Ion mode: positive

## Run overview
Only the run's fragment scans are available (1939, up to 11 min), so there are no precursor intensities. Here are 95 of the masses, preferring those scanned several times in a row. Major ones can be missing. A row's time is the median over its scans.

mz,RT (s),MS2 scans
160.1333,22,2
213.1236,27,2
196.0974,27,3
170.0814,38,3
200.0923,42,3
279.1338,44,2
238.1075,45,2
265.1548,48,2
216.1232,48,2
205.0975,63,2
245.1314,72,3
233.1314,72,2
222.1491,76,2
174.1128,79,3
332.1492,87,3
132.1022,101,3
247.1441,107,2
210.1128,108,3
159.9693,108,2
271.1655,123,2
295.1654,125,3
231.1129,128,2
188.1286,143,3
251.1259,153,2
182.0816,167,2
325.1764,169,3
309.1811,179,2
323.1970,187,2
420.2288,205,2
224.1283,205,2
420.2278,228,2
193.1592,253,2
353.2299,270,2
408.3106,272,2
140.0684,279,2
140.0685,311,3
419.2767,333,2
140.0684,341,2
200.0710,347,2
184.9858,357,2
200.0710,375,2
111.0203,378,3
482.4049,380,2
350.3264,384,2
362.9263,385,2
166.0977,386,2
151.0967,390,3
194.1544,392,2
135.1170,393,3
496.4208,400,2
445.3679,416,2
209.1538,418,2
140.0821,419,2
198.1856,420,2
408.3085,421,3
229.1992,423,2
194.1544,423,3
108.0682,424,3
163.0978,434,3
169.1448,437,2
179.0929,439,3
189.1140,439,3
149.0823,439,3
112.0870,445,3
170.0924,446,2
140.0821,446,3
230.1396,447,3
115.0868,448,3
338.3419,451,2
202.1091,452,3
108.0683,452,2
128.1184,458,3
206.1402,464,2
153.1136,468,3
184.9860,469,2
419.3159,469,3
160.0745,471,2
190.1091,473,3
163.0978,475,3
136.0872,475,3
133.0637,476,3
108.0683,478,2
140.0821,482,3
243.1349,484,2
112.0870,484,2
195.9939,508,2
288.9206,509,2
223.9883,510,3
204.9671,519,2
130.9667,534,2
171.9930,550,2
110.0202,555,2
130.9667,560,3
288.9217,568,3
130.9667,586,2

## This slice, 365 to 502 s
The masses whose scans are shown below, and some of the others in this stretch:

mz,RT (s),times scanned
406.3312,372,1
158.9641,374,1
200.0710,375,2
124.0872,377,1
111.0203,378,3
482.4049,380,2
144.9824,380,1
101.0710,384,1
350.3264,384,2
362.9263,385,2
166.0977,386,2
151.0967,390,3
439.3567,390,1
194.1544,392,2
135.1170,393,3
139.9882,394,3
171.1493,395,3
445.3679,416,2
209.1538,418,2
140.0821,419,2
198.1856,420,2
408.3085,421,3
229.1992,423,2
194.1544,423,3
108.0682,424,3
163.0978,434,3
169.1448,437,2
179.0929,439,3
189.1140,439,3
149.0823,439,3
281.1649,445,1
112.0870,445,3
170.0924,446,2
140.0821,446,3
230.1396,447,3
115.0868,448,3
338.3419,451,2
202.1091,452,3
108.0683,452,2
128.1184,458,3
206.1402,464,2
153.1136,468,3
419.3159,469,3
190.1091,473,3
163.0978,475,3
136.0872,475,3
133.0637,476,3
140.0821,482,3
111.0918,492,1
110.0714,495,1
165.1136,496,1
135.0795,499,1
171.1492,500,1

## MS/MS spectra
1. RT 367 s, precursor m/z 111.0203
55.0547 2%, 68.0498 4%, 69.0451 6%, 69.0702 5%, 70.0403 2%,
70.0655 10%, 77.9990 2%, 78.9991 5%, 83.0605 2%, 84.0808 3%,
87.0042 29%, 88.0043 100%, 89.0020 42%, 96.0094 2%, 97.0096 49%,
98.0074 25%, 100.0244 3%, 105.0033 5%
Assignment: Formula: undetermined. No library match.

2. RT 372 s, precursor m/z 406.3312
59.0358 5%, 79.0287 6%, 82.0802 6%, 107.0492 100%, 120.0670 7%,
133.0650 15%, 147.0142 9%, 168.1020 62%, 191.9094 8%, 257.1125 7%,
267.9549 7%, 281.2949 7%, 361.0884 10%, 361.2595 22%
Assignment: Small ions: 107.0492 C7H7O+, 79.0287 C4H3N2+. Ranked ion formulas (unconfirmed): C25H44NO3+, score 0.42. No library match.

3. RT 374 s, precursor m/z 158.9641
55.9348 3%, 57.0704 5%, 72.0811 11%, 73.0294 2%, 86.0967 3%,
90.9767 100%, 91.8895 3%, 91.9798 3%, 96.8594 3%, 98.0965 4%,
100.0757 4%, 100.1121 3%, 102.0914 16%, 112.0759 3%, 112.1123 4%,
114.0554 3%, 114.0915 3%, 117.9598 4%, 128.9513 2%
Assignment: Formula: undetermined. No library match.

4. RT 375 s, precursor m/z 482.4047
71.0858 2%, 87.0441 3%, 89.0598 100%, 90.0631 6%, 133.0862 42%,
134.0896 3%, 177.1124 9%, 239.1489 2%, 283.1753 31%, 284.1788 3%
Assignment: C25H56NO7+; most likely C25H52O7 as [M+NH4]+. No structure assigned. Confidence 0.92. Likely class: Organooxygen compounds.
Peaks: 283.1753: C12H27O7+
Candidates for C25H52O7 [M+NH4]+, with the chance of each: CCCCCCCCCCCCCOCCOCCOCCOCCOCCOCCO: 28% | CCCCCCCCCCCC(C)OCCOCCOCCOCCOCCOCCO (in silico): 6% | something else: 66%

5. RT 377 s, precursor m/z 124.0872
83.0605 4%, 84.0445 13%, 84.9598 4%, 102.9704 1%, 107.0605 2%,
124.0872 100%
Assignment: Ion formula probably C6H10N3+.

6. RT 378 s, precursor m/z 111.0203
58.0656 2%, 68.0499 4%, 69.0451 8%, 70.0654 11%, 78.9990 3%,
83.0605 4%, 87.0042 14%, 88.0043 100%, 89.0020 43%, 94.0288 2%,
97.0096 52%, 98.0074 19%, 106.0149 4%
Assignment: Formula: undetermined. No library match.

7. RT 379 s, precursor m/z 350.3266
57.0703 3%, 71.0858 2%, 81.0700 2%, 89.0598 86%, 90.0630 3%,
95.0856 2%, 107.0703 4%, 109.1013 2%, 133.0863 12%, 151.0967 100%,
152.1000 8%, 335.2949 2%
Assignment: [M+NH4]+ of C19H40O4; a weak lead is 2-[2-(2-tridecoxyethoxy)ethoxy]ethanol, CCCCCCCCCCCCCOCCOCCOCCO or something close to it. Confidence 0.50. Likely class: Organooxygen compounds.
Peaks: 107.0703: C4H11O3+ | 151.0967: C6H15O4+

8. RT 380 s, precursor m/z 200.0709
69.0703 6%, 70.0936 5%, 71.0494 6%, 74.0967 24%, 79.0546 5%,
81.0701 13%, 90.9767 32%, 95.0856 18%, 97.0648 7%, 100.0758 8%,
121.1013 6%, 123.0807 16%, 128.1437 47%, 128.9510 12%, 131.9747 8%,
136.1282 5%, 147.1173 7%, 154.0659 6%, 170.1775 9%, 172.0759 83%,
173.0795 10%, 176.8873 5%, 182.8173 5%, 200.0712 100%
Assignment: Losses from the precursor: CO to 172.0759. Small ions: 123.0807 C8H11O+, 121.1013 C9H13+, 79.0546 C6H7+. Formula: undetermined. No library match.

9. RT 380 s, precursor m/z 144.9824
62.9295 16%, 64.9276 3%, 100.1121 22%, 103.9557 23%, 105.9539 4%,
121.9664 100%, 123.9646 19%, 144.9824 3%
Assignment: Reads as inorganic or metal-containing ion. Confidence 0.80.

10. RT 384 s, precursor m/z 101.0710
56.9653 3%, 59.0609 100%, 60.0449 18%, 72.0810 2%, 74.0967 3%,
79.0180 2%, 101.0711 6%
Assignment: C4H9N2O+; most likely C4H8N2O as [M+H]+. No structure assigned. Confidence 0.80.
Peaks: 59.0609: C2H7N2+ | 60.0449: C2H6NO+ | 101.0711: C4H9N2O+ (precursor)
Candidates for C4H8N2O [M+H]+, with the chance of each: N-(1-aminoethenyl)acetamide, C=C(N)NC(C)=O: 19% | N-(methyliminomethyl)acetamide, CN=CNC(C)=O: 7% | something else: 74%

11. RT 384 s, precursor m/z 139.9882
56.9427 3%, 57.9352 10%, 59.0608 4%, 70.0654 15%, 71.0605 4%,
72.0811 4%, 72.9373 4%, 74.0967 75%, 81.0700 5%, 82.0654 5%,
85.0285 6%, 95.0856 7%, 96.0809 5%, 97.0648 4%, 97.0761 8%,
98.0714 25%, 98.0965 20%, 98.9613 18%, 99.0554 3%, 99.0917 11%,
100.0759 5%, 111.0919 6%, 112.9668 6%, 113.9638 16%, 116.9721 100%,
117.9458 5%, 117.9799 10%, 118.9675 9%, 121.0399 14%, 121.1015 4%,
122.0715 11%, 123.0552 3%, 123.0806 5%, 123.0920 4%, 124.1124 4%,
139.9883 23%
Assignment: Reads as inorganic or metal-containing ion. A better scan would help confirm this. Confidence 0.78.

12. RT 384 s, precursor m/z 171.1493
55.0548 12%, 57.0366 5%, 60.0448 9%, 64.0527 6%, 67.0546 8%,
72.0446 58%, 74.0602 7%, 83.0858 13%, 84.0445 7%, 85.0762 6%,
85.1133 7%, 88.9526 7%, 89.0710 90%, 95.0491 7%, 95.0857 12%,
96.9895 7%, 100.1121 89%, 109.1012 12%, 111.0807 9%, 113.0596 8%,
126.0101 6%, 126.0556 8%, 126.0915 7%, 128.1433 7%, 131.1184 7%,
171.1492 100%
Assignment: C9H19N2O+; most likely C9H18N2O as [M+H]+. No structure assigned. Confidence 0.89.
Peaks: 55.0548: C4H7+ | 60.0448: C2H6NO+ | 67.0546: C5H7+ | 72.0446: C3H6NO+ | 74.0602: C3H8NO+ | 83.0858: C6H11+ | 84.0445: C4H6NO+ | 85.0762: C4H9N2+ | 89.0710: C3H9N2O+ | 95.0857: C7H11+ | 100.1121: C6H14N+ | 109.1012: C8H13+ | 111.0807: C7H11O+ | 126.0915: C7H12NO+ | 128.1433: C8H18N+ | 131.1184: C6H15N2O+ | 171.1492: C9H19N2O+ (precursor)
Candidates for C9H18N2O [M+H]+, with the chance of each: 3-amino-N-cyclohexylpropanamide, NCCC(=O)NC1CCCCC1: 4% | 1-Cyclohexyl-3-ethylurea, CCNC(=O)NC1CCCCC1: 4% | 2-amino-N-cyclohexylpropanamide, CC(N)C(=O)NC1CCCCC1: 3% | something else: 89%

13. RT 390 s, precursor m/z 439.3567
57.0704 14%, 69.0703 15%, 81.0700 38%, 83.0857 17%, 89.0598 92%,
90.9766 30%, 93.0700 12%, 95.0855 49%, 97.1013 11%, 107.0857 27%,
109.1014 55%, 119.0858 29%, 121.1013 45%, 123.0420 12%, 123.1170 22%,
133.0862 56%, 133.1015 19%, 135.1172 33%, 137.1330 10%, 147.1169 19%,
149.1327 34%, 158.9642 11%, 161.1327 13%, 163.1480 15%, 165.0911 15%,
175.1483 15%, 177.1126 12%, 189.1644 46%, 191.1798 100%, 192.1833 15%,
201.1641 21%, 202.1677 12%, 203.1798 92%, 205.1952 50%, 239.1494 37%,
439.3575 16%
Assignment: Ion formula C30H47O2+; adduct and structure open. Confidence 1.00. Likely class: Prenol lipids.
Peaks: 57.0704: C4H9+ | 69.0703: C5H9+ | 81.0700: C6H9+ | 83.0857: C6H11+ | 93.0700: C7H9+ | 95.0855: C7H11+ | 97.1013: C7H13+ | 107.0857: C8H11+ | 109.1014: C8H13+ | 119.0858: C9H11+ | 121.1013: C9H13+ | 123.1170: C9H15+ | 133.1015: C10H13+ | 135.1172: C10H15+ | 137.1330: C10H17+ | 147.1169: C11H15+ | 149.1327: C11H17+ | 161.1327: C12H17+ | 163.1480: C12H19+ | 165.0911: C10H13O2+ | 175.1483: C13H19+ | 189.1644: C14H21+ | 191.1798: C14H23+ | 201.1641: C15H21+ | 203.1798: C15H23+ | 205.1952: C15H25+ | 439.3575: C30H47O2+ (precursor)
Candidates, with the chance of each: Oleanolic acid, CC1(C)CCC2(C(=O)O)CCC3(C)C(=CCC4C5(C)CCC(O)C(C)(C)C5CCC43C)C2C1 as [M+H-H2O]+: 15% | CC1(C)CCC2(C(=O)O)CCC3(C)C(=CCC4C5(C)CC=CC(C)(C)C5CCC43C)C2C1 as [M+H]+: 8% | Ursolic acid (Malol), CC1CC(C(=O)O)C2CCC3(C)C(=CCC4C5(C)CCC(O)C(C)(C)C5CCC43C)C2C1C as [M+H-H2O]+: 6% | Betulinic Acid, C=C(C)C1CCC2(C(=O)O)CCC3(C)C(CCC4C5(C)CCC(O)C(C)(C)C5CCC43C)C12 as [M+H-H2O]+: 6% | CC1CCC2(C(=O)O)CCC3(C)C(=CCC4C5(C)CC=CC(C)(C)C5CCC43C)C2C1C as [M+H]+: 4% | something else: 61%

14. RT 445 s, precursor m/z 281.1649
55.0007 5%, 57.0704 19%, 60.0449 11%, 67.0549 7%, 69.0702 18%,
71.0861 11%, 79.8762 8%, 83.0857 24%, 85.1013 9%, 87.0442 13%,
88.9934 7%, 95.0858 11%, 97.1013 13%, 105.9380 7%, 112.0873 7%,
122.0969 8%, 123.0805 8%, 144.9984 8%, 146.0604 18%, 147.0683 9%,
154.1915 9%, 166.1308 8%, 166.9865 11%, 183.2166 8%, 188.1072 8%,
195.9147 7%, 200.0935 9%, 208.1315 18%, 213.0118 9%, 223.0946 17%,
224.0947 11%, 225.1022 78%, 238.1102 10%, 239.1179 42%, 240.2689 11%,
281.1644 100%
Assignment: Ion formula C18H21N2O+; adduct and structure open. Confidence 0.95.
Peaks: 57.0704: C4H9+ | 60.0449: C2H6NO+ | 67.0549: C5H7+ | 69.0702: C5H9+ | 71.0861: C5H11+ | 83.0857: C6H11+ | 85.1013: C6H13+ | 95.0858: C7H11+ | 97.1013: C7H13+ | 122.0969: C8H12N+ | 123.0805: C8H11O+ | 146.0604: C9H8NO+ | 147.0683: C9H9NO+• | 188.1072: C12H14NO+ | 224.0947: C14H12N2O+• | 225.1022: C14H13N2O+ | 238.1102: C15H14N2O+• | 239.1179: C15H15N2O+ | 281.1644: C18H21N2O+ (precursor)

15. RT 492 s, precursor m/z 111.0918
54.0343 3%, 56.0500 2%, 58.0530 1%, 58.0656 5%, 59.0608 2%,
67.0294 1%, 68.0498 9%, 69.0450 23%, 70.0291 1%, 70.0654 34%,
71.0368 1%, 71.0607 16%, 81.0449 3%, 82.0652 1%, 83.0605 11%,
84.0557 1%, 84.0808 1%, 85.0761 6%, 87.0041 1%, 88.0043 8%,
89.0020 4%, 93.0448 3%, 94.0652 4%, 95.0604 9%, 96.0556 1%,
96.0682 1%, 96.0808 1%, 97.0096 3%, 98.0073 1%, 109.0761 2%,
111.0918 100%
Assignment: Ion formula C6H11N2+; adduct and structure open. Confidence 1.00.
Peaks: 54.0343: C3H4N+ | 56.0500: C3H6N+ | 58.0656: C3H8N+ | 59.0608: C2H7N2+ | 68.0498: C4H6N+ | 69.0450: C3H5N2+ | 70.0654: C4H8N+ | 71.0607: C3H7N2+ | 81.0449: C4H5N2+ | 83.0605: C4H7N2+ | 84.0808: C5H10N+ | 85.0761: C4H9N2+ | 94.0652: C6H8N+ | 95.0604: C5H7N2+ | 111.0918: C6H11N2+ (precursor)

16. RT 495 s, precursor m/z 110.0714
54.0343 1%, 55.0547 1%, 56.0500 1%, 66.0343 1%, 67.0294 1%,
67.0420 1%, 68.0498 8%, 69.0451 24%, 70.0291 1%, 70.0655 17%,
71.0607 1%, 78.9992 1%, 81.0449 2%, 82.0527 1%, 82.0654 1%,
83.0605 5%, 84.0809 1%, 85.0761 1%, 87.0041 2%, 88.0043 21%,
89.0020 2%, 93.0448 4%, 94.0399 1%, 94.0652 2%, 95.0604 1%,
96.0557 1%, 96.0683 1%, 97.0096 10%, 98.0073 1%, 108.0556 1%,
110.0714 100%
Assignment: Ion formula C5H8N3+; adduct and structure open. Confidence 1.00.
Peaks: 68.0498: C4H6N+ | 69.0451: C3H5N2+ | 70.0655: C4H8N+ | 71.0607: C3H7N2+ | 81.0449: C4H5N2+ | 83.0605: C4H7N2+ | 93.0448: C5H5N2+ | 110.0714: C5H8N3+ (precursor)

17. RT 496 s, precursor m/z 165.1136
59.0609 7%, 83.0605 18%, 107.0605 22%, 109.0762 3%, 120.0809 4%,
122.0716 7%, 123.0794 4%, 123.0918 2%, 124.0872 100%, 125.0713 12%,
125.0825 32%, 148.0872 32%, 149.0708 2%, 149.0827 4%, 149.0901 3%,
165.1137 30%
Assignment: Ion formula C8H13N4+; adduct and structure open. Confidence 1.00.
Peaks: 59.0609: C2H7N2+ | 83.0605: C4H7N2+ | 107.0605: C6H7N2+ | 122.0716: C6H8N3+ | 124.0872: C6H10N3+ | 125.0825: C5H9N4+ | 148.0872: C8H10N3+ | 165.1137: C8H13N4+ (precursor)

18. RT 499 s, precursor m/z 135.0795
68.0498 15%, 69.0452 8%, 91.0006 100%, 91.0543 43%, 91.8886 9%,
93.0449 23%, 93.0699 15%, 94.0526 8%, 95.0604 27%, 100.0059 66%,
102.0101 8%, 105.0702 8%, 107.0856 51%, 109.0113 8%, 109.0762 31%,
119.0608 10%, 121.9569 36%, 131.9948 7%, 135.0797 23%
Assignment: Losses from the precursor: CO to 107.0856, C2H2O to 93.0699. Small ions: 119.0608 C7H7N2+, 107.0856 C8H11+, 105.0702 C8H9+, 95.0604 C5H7N2+, 93.0699 C7H9+, 93.0449 C5H5N2+, 91.0543 C7H7+, 69.0452 C3H5N2+, 68.0498 C4H6N+. Formula: undetermined. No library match.

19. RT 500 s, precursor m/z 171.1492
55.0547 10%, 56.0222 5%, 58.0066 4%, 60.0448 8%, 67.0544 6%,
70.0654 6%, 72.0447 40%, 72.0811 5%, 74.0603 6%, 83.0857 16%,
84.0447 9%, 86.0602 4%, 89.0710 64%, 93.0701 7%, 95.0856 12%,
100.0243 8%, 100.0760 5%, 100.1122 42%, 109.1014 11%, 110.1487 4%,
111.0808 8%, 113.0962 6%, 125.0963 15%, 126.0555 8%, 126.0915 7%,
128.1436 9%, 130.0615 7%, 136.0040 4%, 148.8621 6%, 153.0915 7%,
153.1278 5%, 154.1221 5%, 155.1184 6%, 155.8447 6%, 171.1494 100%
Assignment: C9H19N2O+; most likely C9H18N2O as [M+H]+. No structure assigned. Confidence 0.84.
Peaks: 55.0547: C4H7+ | 60.0448: C2H6NO+ | 67.0544: C5H7+ | 70.0654: C4H8N+ | 72.0447: C3H6NO+ | 72.0811: C4H10N+ | 74.0603: C3H8NO+ | 83.0857: C6H11+ | 84.0447: C4H6NO+ | 86.0602: C4H8NO+ | 89.0710: C3H9N2O+ | 93.0701: C7H9+ | 95.0856: C7H11+ | 100.0760: C5H10NO+ | 100.1122: C6H14N+ | 109.1014: C8H13+ | 111.0808: C7H11O+ | 113.0962: C7H13O+ | 125.0963: C8H13O+ | 126.0915: C7H12NO+ | 128.1436: C8H18N+ | 154.1221: C9H16NO+ | 155.1184: C8H15N2O+ | 171.1494: C9H19N2O+ (precursor)

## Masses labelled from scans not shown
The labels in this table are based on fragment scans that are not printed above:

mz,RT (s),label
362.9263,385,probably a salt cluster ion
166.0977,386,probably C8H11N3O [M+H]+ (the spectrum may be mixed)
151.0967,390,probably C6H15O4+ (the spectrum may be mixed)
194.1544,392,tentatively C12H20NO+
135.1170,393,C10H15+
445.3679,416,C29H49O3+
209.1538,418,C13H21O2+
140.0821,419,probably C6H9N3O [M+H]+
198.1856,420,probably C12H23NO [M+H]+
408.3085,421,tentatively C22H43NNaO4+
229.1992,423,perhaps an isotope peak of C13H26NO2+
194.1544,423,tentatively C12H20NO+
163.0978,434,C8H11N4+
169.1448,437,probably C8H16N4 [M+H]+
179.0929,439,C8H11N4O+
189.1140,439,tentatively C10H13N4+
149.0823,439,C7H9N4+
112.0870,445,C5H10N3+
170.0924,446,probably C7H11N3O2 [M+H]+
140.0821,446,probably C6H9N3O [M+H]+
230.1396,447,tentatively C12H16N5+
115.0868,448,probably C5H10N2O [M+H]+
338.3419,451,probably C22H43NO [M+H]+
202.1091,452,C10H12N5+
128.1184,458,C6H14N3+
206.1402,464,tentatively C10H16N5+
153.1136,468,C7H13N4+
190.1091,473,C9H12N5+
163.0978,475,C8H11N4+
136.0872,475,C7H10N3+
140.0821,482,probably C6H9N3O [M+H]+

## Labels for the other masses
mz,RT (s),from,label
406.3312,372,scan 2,not assigned
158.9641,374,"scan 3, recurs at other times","not assigned (perhaps background, or a peak's tail)"
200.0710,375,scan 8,not assigned
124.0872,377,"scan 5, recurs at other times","tentatively C6H10N3+ (perhaps background, or a peak's tail)"
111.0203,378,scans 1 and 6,not assigned
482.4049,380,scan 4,"probably C25H52O7 [M+NH4]+, in a PEG-type series, so probably a contaminant"
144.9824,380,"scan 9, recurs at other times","probably an inorganic or metal-containing ion (perhaps background, or a peak's tail)"
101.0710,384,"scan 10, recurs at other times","probably C4H8N2O [M+H]+ (perhaps background, or a peak's tail)"
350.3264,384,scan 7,"tentatively 2-[2-(2-tridecoxyethoxy)ethoxy]ethanol or an isomer, C19H40O4 [M+NH4]+, usually a lab contaminant"
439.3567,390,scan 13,C30H47O2+
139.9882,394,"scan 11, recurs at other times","probably an inorganic or metal-containing ion (perhaps background, or a peak's tail)"
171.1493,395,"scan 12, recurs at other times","probably C9H18N2O [M+H]+ (perhaps background, or a peak's tail)"
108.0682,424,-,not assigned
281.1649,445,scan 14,C18H21N2O+
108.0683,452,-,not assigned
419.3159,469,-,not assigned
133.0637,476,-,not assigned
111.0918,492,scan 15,C6H11N2+
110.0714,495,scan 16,C5H8N3+
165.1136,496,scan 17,C8H13N4+
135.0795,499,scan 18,not assigned
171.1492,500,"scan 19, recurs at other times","probably C9H18N2O [M+H]+ (perhaps background, or a peak's tail)"